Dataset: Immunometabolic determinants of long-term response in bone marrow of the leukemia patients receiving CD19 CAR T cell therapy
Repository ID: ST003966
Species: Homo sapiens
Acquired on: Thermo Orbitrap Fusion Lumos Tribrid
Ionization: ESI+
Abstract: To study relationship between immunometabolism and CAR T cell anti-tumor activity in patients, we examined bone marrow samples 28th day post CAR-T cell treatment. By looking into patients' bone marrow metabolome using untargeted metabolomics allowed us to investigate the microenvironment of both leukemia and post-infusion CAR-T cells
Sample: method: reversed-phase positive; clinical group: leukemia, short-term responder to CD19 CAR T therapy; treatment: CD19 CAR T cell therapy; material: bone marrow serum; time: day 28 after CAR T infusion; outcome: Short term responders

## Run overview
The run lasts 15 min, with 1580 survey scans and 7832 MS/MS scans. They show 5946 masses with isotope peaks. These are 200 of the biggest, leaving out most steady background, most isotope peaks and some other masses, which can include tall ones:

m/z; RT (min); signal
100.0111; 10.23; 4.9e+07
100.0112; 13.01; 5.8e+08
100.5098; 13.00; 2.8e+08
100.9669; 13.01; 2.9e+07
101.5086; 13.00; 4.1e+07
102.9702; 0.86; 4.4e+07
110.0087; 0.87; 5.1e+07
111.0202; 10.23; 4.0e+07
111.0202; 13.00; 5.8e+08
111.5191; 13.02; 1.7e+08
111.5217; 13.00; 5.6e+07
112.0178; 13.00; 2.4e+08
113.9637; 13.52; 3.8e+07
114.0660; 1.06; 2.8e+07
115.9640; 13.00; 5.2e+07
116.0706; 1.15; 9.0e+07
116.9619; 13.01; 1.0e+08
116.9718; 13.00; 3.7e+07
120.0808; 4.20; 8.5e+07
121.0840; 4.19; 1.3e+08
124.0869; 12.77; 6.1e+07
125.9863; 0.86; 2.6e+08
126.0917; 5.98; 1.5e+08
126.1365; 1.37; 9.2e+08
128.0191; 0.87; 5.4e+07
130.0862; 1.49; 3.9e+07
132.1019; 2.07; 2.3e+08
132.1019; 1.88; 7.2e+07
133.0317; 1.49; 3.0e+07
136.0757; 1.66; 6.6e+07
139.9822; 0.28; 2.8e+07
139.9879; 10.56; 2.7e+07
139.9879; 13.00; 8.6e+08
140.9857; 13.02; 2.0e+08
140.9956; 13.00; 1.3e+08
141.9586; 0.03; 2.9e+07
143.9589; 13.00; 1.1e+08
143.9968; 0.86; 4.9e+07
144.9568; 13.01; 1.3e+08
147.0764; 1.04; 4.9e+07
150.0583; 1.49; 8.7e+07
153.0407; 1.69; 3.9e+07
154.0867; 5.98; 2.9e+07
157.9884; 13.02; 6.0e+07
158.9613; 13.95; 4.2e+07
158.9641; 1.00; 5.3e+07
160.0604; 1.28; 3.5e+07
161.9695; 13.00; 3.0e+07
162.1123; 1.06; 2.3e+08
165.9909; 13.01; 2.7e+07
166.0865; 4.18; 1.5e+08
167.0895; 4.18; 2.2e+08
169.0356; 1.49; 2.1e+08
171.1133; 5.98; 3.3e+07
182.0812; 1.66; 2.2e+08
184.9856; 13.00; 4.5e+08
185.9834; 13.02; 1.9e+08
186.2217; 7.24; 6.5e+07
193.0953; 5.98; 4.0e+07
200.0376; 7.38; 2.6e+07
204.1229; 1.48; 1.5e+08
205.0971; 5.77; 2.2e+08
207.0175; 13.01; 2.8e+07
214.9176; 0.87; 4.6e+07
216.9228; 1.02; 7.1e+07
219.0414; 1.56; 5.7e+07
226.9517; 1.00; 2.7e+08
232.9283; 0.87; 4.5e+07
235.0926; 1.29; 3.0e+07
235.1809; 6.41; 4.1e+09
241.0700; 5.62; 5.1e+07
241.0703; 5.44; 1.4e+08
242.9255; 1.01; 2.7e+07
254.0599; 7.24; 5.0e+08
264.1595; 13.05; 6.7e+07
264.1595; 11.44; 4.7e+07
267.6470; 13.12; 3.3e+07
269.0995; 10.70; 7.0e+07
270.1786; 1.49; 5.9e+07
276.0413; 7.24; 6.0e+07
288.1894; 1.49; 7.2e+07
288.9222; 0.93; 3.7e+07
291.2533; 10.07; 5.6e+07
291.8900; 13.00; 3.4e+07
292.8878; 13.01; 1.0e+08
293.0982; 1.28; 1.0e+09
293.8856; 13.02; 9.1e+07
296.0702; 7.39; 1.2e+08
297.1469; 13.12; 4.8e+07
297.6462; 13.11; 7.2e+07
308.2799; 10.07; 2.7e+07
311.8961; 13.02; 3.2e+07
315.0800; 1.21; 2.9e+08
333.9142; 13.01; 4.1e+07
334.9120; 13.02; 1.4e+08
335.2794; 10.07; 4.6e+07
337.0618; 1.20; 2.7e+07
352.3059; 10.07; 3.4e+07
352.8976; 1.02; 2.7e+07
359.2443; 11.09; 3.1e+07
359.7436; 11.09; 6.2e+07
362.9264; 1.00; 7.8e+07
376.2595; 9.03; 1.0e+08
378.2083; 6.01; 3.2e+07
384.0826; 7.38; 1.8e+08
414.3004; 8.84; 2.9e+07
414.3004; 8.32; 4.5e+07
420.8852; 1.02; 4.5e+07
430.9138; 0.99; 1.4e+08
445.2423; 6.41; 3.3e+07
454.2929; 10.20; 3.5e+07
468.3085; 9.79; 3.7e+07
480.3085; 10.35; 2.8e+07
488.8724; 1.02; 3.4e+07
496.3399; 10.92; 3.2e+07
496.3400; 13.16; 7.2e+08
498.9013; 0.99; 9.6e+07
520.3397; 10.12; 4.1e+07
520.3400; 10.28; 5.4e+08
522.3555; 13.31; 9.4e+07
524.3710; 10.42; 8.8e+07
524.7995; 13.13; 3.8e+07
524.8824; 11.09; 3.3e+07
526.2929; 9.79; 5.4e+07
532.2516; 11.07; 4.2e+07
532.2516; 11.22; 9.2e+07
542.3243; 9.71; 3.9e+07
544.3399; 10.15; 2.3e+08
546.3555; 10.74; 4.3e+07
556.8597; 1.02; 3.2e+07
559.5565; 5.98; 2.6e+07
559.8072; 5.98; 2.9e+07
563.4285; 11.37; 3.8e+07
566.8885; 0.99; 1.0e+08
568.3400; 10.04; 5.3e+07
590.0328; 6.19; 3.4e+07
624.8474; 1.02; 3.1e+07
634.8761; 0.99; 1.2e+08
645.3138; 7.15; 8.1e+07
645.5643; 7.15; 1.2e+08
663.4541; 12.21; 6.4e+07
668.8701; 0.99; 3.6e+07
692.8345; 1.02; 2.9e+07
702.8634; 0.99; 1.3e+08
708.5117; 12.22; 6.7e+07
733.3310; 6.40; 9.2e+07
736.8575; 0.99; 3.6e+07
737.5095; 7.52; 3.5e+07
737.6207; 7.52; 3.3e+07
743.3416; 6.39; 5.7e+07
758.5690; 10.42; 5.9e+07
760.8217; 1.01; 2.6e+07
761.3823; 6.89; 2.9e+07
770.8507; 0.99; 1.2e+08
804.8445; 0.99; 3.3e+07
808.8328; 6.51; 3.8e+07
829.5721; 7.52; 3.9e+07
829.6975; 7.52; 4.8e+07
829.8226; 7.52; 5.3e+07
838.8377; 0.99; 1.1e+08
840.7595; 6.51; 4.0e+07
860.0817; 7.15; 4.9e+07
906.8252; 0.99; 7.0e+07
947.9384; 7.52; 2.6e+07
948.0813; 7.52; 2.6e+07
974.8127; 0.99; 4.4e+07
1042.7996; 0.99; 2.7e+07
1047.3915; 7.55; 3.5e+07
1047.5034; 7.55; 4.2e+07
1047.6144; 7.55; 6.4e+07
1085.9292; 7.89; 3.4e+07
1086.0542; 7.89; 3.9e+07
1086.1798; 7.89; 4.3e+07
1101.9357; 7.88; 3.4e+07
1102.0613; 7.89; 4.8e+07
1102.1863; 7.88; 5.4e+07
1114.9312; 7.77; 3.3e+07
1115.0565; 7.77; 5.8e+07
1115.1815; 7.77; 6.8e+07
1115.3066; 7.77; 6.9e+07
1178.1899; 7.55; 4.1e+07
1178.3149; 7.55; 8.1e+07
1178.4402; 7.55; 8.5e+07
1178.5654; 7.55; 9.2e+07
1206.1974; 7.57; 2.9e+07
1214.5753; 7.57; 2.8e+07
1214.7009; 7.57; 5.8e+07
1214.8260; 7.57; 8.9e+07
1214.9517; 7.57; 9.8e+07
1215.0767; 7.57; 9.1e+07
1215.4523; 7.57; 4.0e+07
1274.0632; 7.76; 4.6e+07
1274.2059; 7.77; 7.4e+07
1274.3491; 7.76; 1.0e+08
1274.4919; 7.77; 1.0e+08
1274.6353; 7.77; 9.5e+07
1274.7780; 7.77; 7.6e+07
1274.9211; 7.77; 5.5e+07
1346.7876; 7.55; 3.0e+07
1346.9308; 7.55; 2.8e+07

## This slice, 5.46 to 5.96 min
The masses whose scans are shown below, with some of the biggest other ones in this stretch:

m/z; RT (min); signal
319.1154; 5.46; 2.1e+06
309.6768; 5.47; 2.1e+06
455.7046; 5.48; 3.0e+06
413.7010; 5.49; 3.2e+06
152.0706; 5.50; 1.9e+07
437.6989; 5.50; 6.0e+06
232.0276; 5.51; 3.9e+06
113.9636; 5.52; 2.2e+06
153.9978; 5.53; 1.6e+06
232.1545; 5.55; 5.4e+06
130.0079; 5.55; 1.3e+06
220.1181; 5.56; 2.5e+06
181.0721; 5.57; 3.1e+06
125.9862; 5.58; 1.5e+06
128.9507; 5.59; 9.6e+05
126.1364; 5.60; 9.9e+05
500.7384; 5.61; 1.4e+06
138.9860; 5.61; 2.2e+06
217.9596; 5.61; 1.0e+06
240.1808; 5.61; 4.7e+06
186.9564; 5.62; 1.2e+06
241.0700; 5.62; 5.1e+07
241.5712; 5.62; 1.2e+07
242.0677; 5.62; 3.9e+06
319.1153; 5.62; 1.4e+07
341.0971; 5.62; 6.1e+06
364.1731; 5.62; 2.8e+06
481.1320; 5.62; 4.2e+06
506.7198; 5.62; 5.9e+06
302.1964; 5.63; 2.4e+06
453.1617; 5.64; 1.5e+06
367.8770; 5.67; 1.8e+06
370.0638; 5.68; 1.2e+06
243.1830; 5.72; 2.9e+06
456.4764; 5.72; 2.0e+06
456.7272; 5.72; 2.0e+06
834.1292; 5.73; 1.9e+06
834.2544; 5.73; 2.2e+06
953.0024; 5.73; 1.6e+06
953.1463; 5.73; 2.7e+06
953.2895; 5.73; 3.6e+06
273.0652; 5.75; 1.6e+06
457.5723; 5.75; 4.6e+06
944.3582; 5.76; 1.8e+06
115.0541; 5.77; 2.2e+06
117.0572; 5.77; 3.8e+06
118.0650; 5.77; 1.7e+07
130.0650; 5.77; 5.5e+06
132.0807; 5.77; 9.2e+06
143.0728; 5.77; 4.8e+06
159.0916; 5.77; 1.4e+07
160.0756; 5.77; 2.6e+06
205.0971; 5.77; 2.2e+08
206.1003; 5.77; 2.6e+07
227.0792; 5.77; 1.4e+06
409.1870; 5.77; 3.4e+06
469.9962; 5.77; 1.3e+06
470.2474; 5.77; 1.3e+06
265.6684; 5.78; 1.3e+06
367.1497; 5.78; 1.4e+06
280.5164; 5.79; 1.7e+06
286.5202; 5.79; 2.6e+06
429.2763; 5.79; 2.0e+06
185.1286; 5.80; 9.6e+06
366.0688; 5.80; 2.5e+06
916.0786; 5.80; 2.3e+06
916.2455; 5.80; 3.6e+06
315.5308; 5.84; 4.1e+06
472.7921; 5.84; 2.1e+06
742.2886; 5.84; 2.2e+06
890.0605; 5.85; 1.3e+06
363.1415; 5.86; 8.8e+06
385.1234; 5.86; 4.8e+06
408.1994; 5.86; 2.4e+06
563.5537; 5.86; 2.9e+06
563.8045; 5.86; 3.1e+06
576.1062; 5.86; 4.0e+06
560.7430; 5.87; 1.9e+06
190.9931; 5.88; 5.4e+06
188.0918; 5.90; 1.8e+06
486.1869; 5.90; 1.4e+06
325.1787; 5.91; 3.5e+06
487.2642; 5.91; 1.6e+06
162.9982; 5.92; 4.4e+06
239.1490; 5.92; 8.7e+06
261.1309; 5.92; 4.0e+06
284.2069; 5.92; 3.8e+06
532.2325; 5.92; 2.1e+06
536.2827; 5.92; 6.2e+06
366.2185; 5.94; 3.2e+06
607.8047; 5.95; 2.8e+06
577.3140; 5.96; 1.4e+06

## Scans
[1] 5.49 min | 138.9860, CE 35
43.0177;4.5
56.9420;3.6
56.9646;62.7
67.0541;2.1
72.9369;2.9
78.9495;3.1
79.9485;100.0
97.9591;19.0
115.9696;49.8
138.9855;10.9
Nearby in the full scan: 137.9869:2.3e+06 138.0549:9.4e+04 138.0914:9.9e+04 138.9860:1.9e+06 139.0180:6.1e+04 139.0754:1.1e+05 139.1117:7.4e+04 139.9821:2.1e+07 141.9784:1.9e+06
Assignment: Likely inorganic or metal-containing ion. Confidence 0.80.

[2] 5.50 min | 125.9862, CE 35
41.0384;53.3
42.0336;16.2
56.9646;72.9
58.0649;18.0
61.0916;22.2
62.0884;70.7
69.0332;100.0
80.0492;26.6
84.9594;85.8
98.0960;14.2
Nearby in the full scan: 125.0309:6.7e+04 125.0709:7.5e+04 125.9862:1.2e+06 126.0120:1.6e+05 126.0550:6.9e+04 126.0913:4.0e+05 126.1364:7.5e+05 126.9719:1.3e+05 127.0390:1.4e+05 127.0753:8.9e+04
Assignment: Reads as calcium adduct ion (CaC3H4NO2+). Confidence 0.60. The spectrum may be mixed.

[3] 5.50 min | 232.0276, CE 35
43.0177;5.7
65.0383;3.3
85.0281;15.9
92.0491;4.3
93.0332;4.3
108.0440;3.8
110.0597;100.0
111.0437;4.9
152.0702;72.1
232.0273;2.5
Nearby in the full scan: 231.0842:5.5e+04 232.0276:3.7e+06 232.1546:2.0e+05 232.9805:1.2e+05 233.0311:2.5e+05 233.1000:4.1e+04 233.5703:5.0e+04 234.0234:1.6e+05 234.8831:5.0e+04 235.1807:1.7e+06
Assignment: [M+H]+, C8H9NO5S, c1(OS(=O)(=O)O)ccc(NC(C)=O)cc1, Paracetamol sulfate [level 2]. (Organic acids and derivatives > Organic sulfuric acids and derivatives).
Peaks:
65.0383 C5H5+ loss of C3H5NO5S
92.0491 C6H6N+ loss of C2H4O5S
93.0332 C6H5O+ loss of C2H5NO4S
108.0440 C6H6NO+ loss of C2H4O4S
110.0597 C6H8NO+ loss of C2H2O4S
111.0437 C6H7O2+ loss of C2H3NO3S
152.0702 C8H10NO2+ (piece *Oc1ccc(NC(C)=O)cc1)
232.0273 C8H10NO5S+ precursor

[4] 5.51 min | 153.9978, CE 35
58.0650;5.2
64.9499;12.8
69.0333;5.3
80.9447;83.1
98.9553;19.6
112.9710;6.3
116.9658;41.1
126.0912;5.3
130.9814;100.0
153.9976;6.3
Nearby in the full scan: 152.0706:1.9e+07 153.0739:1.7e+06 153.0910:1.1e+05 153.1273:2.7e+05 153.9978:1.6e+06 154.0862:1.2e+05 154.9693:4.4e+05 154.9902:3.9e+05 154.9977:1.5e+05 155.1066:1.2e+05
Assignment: Likely inorganic or metal-containing ion. Confidence 0.80.

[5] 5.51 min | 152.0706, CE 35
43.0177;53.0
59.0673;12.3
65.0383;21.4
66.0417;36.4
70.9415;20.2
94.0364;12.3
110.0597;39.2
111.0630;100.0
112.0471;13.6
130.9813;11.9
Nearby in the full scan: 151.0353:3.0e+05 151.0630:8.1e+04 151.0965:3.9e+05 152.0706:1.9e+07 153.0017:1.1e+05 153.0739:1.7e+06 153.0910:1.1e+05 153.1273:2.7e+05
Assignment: Ion formula C8H10NO2+; adduct and structure open. Possibly formed in the source. Some main peaks are unassigned, so the spectrum may be mixed.

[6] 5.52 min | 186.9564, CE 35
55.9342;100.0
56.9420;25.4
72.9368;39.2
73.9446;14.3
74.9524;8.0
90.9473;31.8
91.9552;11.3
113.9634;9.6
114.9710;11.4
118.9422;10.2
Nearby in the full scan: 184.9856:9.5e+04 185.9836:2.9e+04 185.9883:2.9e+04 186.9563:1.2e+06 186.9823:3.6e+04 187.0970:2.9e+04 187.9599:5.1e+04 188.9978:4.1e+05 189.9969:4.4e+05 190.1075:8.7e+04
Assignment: Likely inorganic or metal-containing ion. Confidence 0.80.

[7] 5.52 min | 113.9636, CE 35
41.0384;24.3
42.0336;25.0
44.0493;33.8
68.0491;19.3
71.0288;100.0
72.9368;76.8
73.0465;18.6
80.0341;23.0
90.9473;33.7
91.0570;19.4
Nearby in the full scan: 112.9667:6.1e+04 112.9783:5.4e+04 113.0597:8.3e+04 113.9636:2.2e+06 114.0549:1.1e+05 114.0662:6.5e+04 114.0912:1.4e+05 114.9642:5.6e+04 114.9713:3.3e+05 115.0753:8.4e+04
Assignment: No formula scored well. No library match.

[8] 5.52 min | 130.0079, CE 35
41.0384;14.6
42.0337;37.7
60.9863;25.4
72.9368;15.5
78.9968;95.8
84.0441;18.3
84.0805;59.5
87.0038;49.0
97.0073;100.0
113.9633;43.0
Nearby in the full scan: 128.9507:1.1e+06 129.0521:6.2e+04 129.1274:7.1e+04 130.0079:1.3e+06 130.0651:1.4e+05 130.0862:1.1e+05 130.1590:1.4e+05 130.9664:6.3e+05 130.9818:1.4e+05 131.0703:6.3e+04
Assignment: Fragments with one fitting formula: 42.0337 C2H4N+. No formula scored well. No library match.

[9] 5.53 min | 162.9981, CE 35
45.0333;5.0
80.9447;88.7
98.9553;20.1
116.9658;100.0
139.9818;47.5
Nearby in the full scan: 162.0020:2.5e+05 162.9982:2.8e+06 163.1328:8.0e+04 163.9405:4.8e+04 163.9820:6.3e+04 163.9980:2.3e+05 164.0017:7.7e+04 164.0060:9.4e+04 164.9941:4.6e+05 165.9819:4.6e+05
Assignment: Likely inorganic or metal-containing ion. Confidence 0.80.

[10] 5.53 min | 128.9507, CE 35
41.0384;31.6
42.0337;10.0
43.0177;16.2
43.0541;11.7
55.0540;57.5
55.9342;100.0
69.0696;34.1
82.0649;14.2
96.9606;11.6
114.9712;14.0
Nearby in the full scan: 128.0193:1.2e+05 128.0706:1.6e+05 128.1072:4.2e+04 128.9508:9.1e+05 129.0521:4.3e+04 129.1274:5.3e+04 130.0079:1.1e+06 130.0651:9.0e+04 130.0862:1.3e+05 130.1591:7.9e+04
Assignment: Ion formula probably C2H3Cl2O2+. This spectrum alone may not be enough to confirm it. Some main peaks are unassigned, so the spectrum may be mixed.

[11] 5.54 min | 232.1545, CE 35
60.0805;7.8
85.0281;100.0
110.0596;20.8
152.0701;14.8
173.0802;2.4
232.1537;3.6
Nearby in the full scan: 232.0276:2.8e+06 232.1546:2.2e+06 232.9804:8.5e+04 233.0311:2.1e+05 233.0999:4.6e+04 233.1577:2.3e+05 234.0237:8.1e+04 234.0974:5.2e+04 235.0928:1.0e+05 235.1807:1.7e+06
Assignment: Ion formula C11H22NO4+; adduct and structure open. Confidence 1.00. Class: Fatty Acyls.
Peaks:
60.0805 C3H10N+ loss of C8H12O4
85.0281 C4H5O2+ loss of C7H17NO2
110.0596 C6H8NO+
152.0701 C8H10NO2+
232.1537 C11H22NO4+ precursor

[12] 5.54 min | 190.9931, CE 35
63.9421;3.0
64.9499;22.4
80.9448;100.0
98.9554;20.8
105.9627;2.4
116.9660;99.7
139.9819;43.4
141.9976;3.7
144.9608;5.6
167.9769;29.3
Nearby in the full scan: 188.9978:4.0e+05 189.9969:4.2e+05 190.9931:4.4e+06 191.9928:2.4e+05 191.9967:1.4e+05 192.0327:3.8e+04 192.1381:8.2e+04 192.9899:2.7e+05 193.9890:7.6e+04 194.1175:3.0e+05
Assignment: Likely inorganic or metal-containing ion. Confidence 0.80.

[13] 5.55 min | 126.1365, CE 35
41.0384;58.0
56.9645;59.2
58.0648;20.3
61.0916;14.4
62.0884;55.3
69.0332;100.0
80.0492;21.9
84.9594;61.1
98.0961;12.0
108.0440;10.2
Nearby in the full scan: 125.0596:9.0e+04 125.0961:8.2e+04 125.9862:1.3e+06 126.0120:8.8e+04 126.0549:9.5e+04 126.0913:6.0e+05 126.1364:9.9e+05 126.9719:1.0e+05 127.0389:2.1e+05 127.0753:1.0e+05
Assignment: No formula scored well. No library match. The spectrum may be mixed.

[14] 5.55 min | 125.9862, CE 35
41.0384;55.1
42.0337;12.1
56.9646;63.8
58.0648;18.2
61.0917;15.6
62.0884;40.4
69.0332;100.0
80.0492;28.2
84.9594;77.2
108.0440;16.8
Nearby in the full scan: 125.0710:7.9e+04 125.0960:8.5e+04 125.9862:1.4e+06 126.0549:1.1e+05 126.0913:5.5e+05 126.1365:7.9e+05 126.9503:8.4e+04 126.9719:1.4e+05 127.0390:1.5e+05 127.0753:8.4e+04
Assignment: Reads as calcium adduct ion (CaC3H4NO2+). Confidence 0.60. The spectrum may be mixed.

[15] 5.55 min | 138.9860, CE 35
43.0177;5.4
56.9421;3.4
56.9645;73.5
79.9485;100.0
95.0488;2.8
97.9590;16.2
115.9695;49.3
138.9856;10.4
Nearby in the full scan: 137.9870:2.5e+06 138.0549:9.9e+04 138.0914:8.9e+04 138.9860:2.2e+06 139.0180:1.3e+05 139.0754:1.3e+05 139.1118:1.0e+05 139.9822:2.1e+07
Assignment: Likely inorganic or metal-containing ion. Confidence 0.80.

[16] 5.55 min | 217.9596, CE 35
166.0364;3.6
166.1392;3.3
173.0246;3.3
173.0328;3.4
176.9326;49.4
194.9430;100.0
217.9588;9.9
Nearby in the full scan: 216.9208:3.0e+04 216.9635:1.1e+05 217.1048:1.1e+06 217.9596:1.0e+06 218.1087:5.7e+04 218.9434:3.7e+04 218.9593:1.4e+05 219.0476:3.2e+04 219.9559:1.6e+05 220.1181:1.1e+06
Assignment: Likely inorganic or metal-containing ion. Confidence 0.65.

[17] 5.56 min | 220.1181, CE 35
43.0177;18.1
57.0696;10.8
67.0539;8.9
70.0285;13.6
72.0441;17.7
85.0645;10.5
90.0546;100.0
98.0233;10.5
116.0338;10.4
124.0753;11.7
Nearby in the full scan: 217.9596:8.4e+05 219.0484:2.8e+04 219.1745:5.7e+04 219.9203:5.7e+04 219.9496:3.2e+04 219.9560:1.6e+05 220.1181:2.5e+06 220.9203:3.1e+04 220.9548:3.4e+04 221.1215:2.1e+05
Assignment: Level 2: pantothenic acid | C9H17NO5 | [M+H]+ | CC(C)(CO)C(O)C(=O)NCCC(=O)O.
Peaks:
43.0177 C2H3O+ loss of C7H15NO4
57.0696 C4H9+ loss of C5H9NO5
67.0539 C5H7+ loss of C4H11NO5
70.0285 C3H4NO+ loss of C6H14O4
72.0441 C3H6NO+ loss of C6H12O4
85.0645 C5H9O+ loss of C4H9NO4
90.0546 C3H8NO2+ loss of C6H10O3
98.0233 C4H4NO2+
116.0338 C4H6NO3+ (piece *C(=O)NCCC(=O)O)
124.0753 C7H10NO+

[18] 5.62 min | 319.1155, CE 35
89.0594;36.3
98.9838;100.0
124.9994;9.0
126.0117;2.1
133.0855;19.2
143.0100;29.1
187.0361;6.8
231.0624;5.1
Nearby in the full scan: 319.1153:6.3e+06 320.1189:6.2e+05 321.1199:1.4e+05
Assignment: Likely formula C10H23O9P ([M+H]+, ion C10H24O9P+). Confidence 0.91. Class: Organic phosphoric acids and derivatives.
Chance of each structure for C10H23O9P [M+H]+:
O=P(OCCO)(OCCO)OCCOCCOCCO (in silico): 0.11
O=P(O)(OCCOCCO)OCCOCCOCCO (in silico): 0.05
O=P(OCCO)(OCCOCCO)OCCOCCO (in silico): 0.03
O=P(O)(O)OCCOCCOCCOCCOCCO (in silico): 0.03
other: 0.78
Peaks:
89.0594 C4H9O2+
98.9838 H4O4P+
124.9994 C2H6O4P+ loss of C8H18O5
133.0855 C6H13O3+ loss of C4H11O6P
143.0100 C2H8O5P+ loss of C8H16O4
187.0361 C4H12O6P+ loss of C6H12O3
231.0624 C6H16O7P+ loss of C4H8O2

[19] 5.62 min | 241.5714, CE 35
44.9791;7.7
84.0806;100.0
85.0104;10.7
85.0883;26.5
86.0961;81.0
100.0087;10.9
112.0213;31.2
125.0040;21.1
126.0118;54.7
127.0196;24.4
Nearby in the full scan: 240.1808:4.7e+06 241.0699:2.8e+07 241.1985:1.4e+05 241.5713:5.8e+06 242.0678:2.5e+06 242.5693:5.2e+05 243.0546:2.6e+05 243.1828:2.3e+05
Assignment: No formula scored well. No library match. The spectrum may be mixed.

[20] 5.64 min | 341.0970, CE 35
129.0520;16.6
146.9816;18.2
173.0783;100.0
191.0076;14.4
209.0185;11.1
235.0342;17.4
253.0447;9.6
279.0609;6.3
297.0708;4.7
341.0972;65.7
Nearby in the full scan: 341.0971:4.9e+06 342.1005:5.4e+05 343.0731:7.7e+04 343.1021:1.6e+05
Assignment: Elutes with scan 18, and together they fit one molecule, C10H23O9P, as [M+H]+ there and [M+Na]+ here. The ion is then C10H23NaO9P+.
Peaks:
129.0520 C4H10NaO3+
146.9816 C2H5NaO4P+ loss of C8H18O5
173.0783 C6H14NaO4+ loss of C4H9O5P
191.0076 C4H9NaO5P+ loss of C6H14O4
209.0185 C4H11NaO6P+ loss of C6H12O3
235.0342 C6H13NaO6P+ loss of C4H10O3
253.0447 C6H15NaO7P+ loss of C4H8O2
297.0708 C8H19NaO8P+ loss of C2H4O
341.0972 C10H23NaO9P+ precursor

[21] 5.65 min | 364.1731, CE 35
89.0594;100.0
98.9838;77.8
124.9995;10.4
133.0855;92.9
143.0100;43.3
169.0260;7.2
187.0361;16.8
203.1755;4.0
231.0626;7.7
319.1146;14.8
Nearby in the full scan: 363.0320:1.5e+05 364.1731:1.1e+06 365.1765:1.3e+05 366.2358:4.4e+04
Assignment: Precursor loses C2H7N to 319.1146. Fragments with one fitting formula: 133.0855 C6H13O3+, 89.0594 C4H9O2+. Tentative formulas, best first: C12H31NO9P+ 0.43; C17H27NNaO6+ 0.24. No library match.

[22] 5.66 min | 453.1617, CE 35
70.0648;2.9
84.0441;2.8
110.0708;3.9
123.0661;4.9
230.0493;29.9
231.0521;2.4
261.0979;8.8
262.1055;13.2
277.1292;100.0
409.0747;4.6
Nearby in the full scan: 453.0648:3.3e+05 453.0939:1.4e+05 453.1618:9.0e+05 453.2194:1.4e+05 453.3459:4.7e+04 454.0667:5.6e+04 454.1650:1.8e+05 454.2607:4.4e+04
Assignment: Likely formula C19H24N4O9 ([M+H]+, ion C19H25N4O9+). Confidence 0.87. Class: Organooxygen compounds.
Peaks:
123.0661 C5H7N4+
230.0493 C5H12NO9+
261.0979 C12H13N4O3+ loss of C7H12O6
262.1055 C12H14N4O3+•
277.1292 C13H17N4O3+ loss of C6H8O6

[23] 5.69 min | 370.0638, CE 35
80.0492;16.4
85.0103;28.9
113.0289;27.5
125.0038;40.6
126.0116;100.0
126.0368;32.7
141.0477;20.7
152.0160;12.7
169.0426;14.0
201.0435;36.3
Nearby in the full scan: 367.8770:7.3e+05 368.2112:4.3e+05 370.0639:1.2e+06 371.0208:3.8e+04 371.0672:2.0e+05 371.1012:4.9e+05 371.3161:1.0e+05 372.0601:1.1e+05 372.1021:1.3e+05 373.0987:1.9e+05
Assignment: Likely formula C13H15N5O4S2 ([M+H]+, ion C13H16N5O4S2+). Confidence 0.87.
Peaks:
80.0492 C5H6N+
85.0103 C4H5S+
125.0038 C4H3N3S+•
126.0116 C4H4N3S+
126.0368 C6H8NS+
141.0477 C6H9N2S+
152.0160 C7H6NOS+
169.0426 C7H9N2OS+
201.0435 C6H9N4O2S+ loss of C7H7NO2S

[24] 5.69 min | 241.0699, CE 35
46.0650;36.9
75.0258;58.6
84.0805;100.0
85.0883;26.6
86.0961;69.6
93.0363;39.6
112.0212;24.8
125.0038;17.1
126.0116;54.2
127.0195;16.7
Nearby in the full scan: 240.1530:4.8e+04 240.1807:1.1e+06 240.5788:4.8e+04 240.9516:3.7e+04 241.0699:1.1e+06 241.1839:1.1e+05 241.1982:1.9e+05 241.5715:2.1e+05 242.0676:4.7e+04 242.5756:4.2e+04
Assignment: Likely multiply charged ion. This ion alone may not settle the call. Confidence 0.90.

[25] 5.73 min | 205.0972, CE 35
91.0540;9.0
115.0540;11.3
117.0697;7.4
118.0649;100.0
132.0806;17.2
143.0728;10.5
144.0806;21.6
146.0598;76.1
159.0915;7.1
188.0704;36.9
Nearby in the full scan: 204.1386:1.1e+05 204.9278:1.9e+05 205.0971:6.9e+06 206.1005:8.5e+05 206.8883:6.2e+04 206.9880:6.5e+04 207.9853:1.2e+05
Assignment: Level 2: Tryptophan | C11H12N2O2 | [M+H]+ | NC(Cc1c[nH]c2ccccc12)C(=O)O. Class: Organoheterocyclic compounds > Indoles and derivatives.
Peaks:
91.0540 C7H7+ loss of C4H6N2O2
115.0540 C9H7+ loss of C2H6N2O2
117.0697 C9H9+ loss of C2H4N2O2
118.0649 C8H8N+ (piece *c1c[nH]c2ccccc12)
132.0806 C9H10N+ (piece *Cc1c[nH]c2ccccc12)
143.0728 C10H9N+•
144.0806 C10H10N+ loss of CH3NO2
146.0598 C9H8NO+ loss of C2H5NO
159.0915 C10H11N2+ tryptophan immonium
188.0704 C11H10NO2+ loss of NH3

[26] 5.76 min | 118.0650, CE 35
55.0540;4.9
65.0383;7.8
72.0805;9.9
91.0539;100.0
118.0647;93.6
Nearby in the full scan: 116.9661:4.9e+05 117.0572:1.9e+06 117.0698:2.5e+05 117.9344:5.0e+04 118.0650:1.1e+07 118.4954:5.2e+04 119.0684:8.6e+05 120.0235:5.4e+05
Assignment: Appears at about the same time as scan 25, which has this ion among its fragments, so it may be a piece broken off in the ion source. Going by this scan only: Ion formula C8H8N+; adduct and structure open. Confidence 1.00.
Peaks:
65.0383 C5H5+ loss of C3H3N
91.0539 C7H7+ loss of HCN
118.0647 C8H8N+ precursor

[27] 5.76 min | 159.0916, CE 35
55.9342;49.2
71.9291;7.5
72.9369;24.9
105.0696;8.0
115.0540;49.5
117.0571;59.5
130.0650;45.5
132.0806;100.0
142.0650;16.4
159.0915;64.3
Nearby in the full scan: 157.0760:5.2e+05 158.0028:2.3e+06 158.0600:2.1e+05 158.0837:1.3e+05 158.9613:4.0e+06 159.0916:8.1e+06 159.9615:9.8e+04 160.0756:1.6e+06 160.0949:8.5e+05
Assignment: Ion formula probably C10H11N2+. Confidence 0.87.
Chance of each structure for C10H12N2O [M+H-H2O]+:
2-amino-1-(1H-indol-3-yl)ethanol, NCC(O)c1c[nH]c2ccccc12: 0.13
other: 0.87
Peaks:
105.0696 C8H9+ loss of C2H2N2
115.0540 C9H7+ loss of CH4N2
117.0571 C8H7N+•
130.0650 C9H8N+ loss of CH3N
132.0806 C9H10N+ loss of HCN
142.0650 C10H8N+ loss of NH3
159.0915 C10H11N2+ precursor

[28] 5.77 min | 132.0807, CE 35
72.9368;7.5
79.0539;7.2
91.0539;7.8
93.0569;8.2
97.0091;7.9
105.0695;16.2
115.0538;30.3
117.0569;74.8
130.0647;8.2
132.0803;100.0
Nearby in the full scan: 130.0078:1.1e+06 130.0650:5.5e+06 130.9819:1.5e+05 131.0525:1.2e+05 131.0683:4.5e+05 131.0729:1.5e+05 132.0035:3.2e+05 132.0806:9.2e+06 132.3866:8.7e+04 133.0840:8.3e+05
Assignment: Appears at about the same time as scan 25, which has this ion among its fragments, so it may be a piece formed before the scan. Going by this scan only: Ion formula C9H10N+; adduct and structure open. Confidence 1.00.
Peaks:
79.0539 C6H7+ loss of C3H3N
91.0539 C7H7+ loss of C2H3N
93.0569 C6H7N+•
105.0695 C8H9+ loss of HCN
115.0538 C9H7+ loss of NH3
117.0569 C8H7N+•
132.0803 C9H10N+ precursor

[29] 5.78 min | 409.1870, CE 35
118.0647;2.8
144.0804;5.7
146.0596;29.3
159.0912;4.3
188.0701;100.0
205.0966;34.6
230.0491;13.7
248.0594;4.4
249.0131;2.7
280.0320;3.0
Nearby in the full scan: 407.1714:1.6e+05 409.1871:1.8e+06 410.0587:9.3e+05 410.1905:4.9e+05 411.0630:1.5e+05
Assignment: Comes out with scan 25, and together they fit one molecule, C11H12N2O2, as [M+H]+ there and [2M+H]+ here. So this ion is probably C22H25N4O4+.
Peaks:
144.0804 C10H10N+
146.0596 C9H8NO+
159.0912 C10H11N2+
188.0701 C11H10NO2+
205.0966 C11H13N2O2+

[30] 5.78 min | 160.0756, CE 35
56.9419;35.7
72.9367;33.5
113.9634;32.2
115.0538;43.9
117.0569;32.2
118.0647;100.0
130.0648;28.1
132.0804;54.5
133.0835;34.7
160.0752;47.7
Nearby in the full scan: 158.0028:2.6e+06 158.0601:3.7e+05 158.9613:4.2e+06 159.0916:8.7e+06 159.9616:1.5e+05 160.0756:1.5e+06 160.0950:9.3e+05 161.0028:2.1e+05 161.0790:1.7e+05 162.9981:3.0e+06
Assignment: Ion formula C10H10NO+; adduct and structure open. Confidence 0.99.
Chance of each structure for C10H9NO [M+H]+:
Indole-3-acetaldehyde, O=CCc1c[nH]c2ccccc12: 0.16
other: 0.84
Peaks:
115.0538 C9H7+ loss of CH3NO
117.0569 C8H7N+•
118.0647 C8H8N+ loss of C2H2O
130.0648 C9H8N+ loss of CH2O
132.0804 C9H10N+ loss of CO
160.0752 C10H10NO+ precursor

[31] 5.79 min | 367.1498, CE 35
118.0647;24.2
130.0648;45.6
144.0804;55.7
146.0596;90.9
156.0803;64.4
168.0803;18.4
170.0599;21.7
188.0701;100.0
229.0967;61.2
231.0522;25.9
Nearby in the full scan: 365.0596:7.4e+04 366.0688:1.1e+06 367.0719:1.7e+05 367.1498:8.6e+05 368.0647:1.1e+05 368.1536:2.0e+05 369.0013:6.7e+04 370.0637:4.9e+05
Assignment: C17H22N2O7, [M+H]+: 1-beta-D-Glucopyranosyl-L-tryptophan or an isomer (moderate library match). NC(Cc1cn(C2OC(CO)C(O)C(O)C2O)c2ccccc12)C(=O)O. Class: Nucleosides, nucleotides, and analogues / Nucleoside and nucleotide analogues.
Peaks:
118.0647 C8H8N+
130.0648 C9H8N+
144.0804 C10H10N+
146.0596 C9H8NO+
156.0803 C11H10N+
168.0803 C12H10N+ loss of C5H13NO7
170.0599 C11H8NO+ loss of C6H15NO6
188.0701 C11H10NO2+ loss of C6H13NO5
229.0967 C13H13N2O2+ loss of C4H10O5

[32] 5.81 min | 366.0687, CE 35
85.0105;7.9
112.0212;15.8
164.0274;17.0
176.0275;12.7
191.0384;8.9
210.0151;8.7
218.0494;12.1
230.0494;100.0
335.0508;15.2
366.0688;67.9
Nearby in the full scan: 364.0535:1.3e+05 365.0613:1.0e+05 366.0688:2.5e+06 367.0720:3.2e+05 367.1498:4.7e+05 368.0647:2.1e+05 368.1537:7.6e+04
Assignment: Ion formula probably C14H16N5O3S2+. This ion alone may not settle the call.

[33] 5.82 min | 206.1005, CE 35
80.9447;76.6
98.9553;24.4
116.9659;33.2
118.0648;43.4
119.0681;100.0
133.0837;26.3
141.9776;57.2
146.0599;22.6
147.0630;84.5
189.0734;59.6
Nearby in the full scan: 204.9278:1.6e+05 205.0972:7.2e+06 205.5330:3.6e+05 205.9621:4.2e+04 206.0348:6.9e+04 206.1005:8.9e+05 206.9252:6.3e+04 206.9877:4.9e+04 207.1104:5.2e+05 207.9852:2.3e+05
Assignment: Ion formula C11H13N2O2+; adduct and structure open. What was isolated is the M+1 isotope of that ion.

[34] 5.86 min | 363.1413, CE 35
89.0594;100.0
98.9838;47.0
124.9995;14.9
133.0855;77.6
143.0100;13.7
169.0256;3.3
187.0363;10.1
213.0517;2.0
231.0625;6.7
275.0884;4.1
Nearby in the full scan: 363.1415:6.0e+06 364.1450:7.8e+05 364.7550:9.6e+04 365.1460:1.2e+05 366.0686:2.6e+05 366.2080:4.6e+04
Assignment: [M+H]+ of C12H27O10P; a weak lead is bis[2-[2-(2-hydroxyethoxy)ethoxy]ethyl] hydrogen phosphate, O=P(O)(OCCOCCOCCO)OCCOCCOCCO or something close to it. Confidence 0.52. Class: Organic phosphoric acids and derivatives.
Chance of each structure for C12H27O10P [M+H]+:
bis[2-[2-(2-hydroxyethoxy)ethoxy]ethyl] hydrogen phosphate, O=P(O)(OCCOCCOCCO)OCCOCCOCCO: 0.21
hexaethylene glycol monophosphate, O=P(O)(O)OCCOCCOCCOCCOCCOCCO: 0.15
tris[2-(2-hydroxyethoxy)ethyl] phosphate, O=P(OCCOCCO)(OCCOCCO)OCCOCCO: 0.14
other: 0.50
Peaks:
89.0594 C4H9O2+
98.9838 H4O4P+
124.9995 C2H6O4P+
133.0855 C6H13O3+
143.0100 C2H8O5P+
187.0363 C4H12O6P+ loss of C8H16O4
231.0625 C6H16O7P+ loss of C6H12O3
275.0884 C8H20O8P+ loss of C4H8O2

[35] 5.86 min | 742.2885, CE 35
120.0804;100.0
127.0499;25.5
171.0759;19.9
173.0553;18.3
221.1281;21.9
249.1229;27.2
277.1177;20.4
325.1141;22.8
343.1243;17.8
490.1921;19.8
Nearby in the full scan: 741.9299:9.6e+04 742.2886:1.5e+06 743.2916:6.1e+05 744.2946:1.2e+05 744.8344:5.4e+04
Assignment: Fragments with one fitting formula: 173.0553 C6H9N2O4+, 171.0759 C7H11N2O3+, 127.0499 C5H7N2O2+, 120.0804 C8H10N+. No formula scored well. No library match.

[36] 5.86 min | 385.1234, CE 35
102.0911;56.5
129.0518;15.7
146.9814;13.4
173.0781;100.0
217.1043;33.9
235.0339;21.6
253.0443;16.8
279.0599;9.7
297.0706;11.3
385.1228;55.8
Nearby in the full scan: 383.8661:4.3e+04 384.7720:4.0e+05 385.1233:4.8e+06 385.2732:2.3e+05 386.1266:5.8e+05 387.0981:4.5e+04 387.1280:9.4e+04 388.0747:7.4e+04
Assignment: Appears at about the same time as scan 34, and the two masses fit one molecule, C12H27O10P, as [M+H]+ there and [M+Na]+ here. Without that clue: [M+Na]+ of C12H27O10P; a weak lead is hexaethylene glycol monophosphate, O=P(O)(O)OCCOCCOCCOCCOCCOCCO or something close to it. Confidence 0.51.
Peaks:
129.0518 C4H10NaO3+
146.9814 C2H5NaO4P+
173.0781 C6H14NaO4+
217.1043 C8H18NaO5+ loss of C4H9O5P
235.0339 C6H13NaO6P+ loss of C6H14O4
253.0443 C6H15NaO7P+ loss of C6H12O3
279.0599 C8H17NaO7P+ loss of C4H10O3
297.0706 C8H19NaO8P+ loss of C4H8O2
385.1228 C12H27NaO10P+ precursor

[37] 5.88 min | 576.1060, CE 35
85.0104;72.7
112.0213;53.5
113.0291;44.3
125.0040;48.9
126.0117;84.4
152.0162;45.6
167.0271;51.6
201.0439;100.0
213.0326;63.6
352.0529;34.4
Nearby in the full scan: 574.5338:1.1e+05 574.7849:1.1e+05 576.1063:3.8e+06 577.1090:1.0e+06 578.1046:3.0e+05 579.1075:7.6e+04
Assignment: Likely formula C20H25N5O11S2 ([M+H]+, ion C20H26N5O11S2+). Confidence 0.89.
Peaks:
85.0104 C4H5S+
112.0213 C5H6NS+
125.0040 C4H3N3S+•
126.0117 C4H4N3S+
152.0162 C7H6NOS+
167.0271 C7H7N2OS+
352.0529 C13H14N5O3S2+

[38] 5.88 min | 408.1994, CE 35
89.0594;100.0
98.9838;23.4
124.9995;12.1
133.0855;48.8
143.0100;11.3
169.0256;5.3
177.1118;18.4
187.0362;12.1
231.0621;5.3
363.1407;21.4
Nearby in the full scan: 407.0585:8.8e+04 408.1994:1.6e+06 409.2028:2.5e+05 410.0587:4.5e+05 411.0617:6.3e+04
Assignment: Precursor loses C2H7N to 363.1407. Fragments with one fitting formula: 133.0855 C6H13O3+, 89.0594 C4H9O2+. Tentative formulas, best first: C19H31NNaO7+ 0.22. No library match.

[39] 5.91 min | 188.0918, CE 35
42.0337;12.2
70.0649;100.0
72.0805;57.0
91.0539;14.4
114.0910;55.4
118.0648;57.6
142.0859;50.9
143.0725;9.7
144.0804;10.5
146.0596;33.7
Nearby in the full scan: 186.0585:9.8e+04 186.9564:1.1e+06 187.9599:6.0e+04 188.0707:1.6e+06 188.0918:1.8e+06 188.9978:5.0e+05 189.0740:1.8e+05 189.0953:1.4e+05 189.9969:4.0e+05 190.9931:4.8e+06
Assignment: Likely formula C8H13NO4 ([M+H]+, ion C8H14NO4+). Confidence 0.94. Class: Carboxylic acids and derivatives.
Chance of each structure for C8H13NO4 [M+H]+:
CCC(C(=O)O)N1CCC(O)C1=O (in silico): 0.07
2-[(2R,5R)-2,5-dimethyl-3-oxomorpholin-4-yl]acetic acid, CC1OCC(C)N(CC(=O)O)C1=O: 0.03
other: 0.90
Peaks:
42.0337 C2H4N+ loss of C6H10O4
70.0649 C4H8N+ loss of C4H6O4
72.0805 C4H10N+ loss of C4H4O4
91.0539 C7H7+
114.0910 C6H12NO+ loss of C2H2O3
142.0859 C7H12NO2+ loss of CH2O2

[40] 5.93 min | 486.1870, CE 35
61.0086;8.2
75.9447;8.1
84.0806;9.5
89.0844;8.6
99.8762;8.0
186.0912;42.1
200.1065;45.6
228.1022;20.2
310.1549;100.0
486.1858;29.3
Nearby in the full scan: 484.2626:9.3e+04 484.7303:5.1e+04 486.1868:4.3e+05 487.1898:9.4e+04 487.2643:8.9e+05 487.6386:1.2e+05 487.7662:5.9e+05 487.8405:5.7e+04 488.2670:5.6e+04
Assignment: Likely formula C24H27N3O8 ([M+H]+, ion C24H28N3O8+). Confidence 0.87. Class: Indoles and derivatives.
Chance of each structure for C24H27N3O8 [M+H]+:
Cc1nccn1CC1CCc2c(c3cccc(OC4OC(C(=O)O)C(O)C(O)C4O)c3n2C)C1=O: 0.58
other: 0.42
Peaks:
84.0806 C5H10N+
186.0912 C12H12NO+
200.1065 C13H14NO+
228.1022 C14H14NO2+
310.1549 C18H20N3O2+ loss of C6H8O6
486.1858 C24H28N3O8+ precursor

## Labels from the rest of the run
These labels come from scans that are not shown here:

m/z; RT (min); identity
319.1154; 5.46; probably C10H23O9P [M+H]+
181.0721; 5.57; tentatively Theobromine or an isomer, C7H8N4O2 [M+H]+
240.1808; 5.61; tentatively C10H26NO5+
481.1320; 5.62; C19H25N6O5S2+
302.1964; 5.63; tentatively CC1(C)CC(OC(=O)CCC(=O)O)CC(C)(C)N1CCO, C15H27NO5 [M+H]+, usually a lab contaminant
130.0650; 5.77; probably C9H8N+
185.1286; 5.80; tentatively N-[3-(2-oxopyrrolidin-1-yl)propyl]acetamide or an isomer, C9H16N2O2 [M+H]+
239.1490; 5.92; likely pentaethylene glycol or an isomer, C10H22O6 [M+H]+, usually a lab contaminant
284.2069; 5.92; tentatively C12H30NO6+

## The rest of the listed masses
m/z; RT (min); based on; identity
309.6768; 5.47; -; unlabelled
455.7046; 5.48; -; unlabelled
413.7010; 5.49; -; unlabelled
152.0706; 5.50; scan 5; probably C8H10NO2+ (the spectrum may be mixed)
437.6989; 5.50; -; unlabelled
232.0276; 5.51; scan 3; putatively Paracetamol sulfate, C8H9NO5S [M+H]+
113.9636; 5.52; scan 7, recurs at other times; unlabelled (perhaps background, or a peak's tail)
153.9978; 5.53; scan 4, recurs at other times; probably an inorganic or metal-containing ion (perhaps background, or a peak's tail)
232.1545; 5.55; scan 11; C11H22NO4+
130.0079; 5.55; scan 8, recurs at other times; unlabelled (perhaps background, or a peak's tail)
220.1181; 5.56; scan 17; putatively pantothenic acid, C9H17NO5 [M+H]+
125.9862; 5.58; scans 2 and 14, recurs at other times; probably a calcium adduct ion (perhaps background, or a peak's tail)
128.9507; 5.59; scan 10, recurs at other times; tentatively C2H3Cl2O2+ (the spectrum may be mixed) (perhaps background, or a peak's tail)
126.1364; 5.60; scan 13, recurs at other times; unlabelled (perhaps background, or a peak's tail)
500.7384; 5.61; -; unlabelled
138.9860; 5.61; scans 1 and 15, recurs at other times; probably an inorganic or metal-containing ion (perhaps background, or a peak's tail)
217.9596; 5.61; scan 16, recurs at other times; probably an inorganic or metal-containing ion (perhaps background, or a peak's tail)
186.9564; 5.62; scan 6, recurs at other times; probably an inorganic or metal-containing ion (perhaps background, or a peak's tail)
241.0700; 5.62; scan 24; probably a multiply charged ion
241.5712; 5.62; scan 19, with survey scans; probably an isotope peak of 241.0700
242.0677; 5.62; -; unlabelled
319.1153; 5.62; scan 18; probably C10H23O9P [M+H]+
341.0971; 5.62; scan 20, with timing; probably [M+Na]+ of the molecule that gives 319.1153 (C10H23O9P)
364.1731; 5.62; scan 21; unlabelled
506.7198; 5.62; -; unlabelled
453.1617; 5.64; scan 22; probably C19H24N4O9 [M+H]+
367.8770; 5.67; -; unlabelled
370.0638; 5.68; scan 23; probably C13H15N5O4S2 [M+H]+
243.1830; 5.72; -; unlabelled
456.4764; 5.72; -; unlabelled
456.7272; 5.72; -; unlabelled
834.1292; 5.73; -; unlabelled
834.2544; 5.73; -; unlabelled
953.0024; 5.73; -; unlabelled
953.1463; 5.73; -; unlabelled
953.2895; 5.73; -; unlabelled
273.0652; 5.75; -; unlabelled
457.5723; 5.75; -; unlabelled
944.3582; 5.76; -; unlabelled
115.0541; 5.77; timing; probably an in-source fragment of the molecule that gives 205.0971 (putatively Tryptophan)
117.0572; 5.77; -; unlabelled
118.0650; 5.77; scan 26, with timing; C8H8N+, probably an in-source fragment of the molecule that gives 205.0971 (putatively Tryptophan)
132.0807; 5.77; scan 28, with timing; C9H10N+, probably an in-source fragment of the molecule that gives 205.0971 (putatively Tryptophan)
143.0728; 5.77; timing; probably an in-source fragment of the molecule that gives 205.0971 (putatively Tryptophan)
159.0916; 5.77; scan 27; tentatively C10H11N2+
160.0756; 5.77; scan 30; C10H10NO+
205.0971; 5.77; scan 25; putatively Tryptophan, C11H12N2O2 [M+H]+
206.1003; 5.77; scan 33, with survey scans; probably an isotope peak of 205.0971
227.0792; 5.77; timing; probably [M+Na]+ of the molecule that gives 205.0971 (putatively Tryptophan)
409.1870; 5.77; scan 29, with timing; probably [2M+H]+ of the molecule that gives 205.0971 (putatively Tryptophan)
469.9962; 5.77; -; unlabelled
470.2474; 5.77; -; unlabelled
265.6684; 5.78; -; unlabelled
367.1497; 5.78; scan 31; tentatively 1-beta-D-Glucopyranosyl-L-tryptophan or an isomer, C17H22N2O7 [M+H]+
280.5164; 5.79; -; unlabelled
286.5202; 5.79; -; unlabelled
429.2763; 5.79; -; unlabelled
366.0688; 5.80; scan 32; tentatively C14H16N5O3S2+
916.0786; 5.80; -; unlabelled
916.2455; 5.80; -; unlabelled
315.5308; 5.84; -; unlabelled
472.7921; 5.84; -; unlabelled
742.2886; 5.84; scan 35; unlabelled
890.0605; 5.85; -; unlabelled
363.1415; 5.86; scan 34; tentatively bis[2-[2-(2-hydroxyethoxy)ethoxy]ethyl] hydrogen phosphate or an isomer, C12H27O10P [M+H]+, usually a lab contaminant
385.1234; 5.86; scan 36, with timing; tentatively hexaethylene glycol monophosphate or an isomer, C12H27O10P [M+Na]+, usually a lab contaminant, though it may just be [M+Na]+ of the molecule that gives 363.1415 (C12H27O10P), usually a lab contaminant
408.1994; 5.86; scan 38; unlabelled
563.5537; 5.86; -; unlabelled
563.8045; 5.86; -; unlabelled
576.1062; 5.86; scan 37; probably C20H25N5O11S2 [M+H]+
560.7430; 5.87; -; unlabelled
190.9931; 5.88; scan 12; probably an inorganic or metal-containing ion
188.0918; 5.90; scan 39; probably C8H13NO4 [M+H]+
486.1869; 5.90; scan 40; probably C24H27N3O8 [M+H]+
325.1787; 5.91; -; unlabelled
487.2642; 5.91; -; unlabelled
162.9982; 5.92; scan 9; probably an inorganic or metal-containing ion
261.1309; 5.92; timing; probably [M+Na]+ of the molecule that gives 239.1490 (likely pentaethylene glycol or an isomer), usually a lab contaminant
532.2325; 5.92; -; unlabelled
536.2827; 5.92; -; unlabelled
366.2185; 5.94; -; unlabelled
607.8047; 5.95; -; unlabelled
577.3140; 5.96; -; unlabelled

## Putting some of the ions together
- At 5.62 min, 2 masses probably come from one molecule, C10H23O9P: 319.1153 [M+H]+ and 341.0971 [M+Na]+.
- At 5.77 min, 7 masses probably come from one molecule, putatively Tryptophan (C11H12N2O2): 205.0971 [M+H]+, 227.0792 [M+Na]+, 409.1870 [2M+H]+, 115.0541 fragment, 118.0650 fragment, 132.0807 fragment and 143.0728 fragment.
- At 5.92 min, 2 masses probably come from one molecule, likely pentaethylene glycol or an isomer (C10H22O6), usually a lab contaminant: 239.1490 [M+H]+ and 261.1309 [M+Na]+.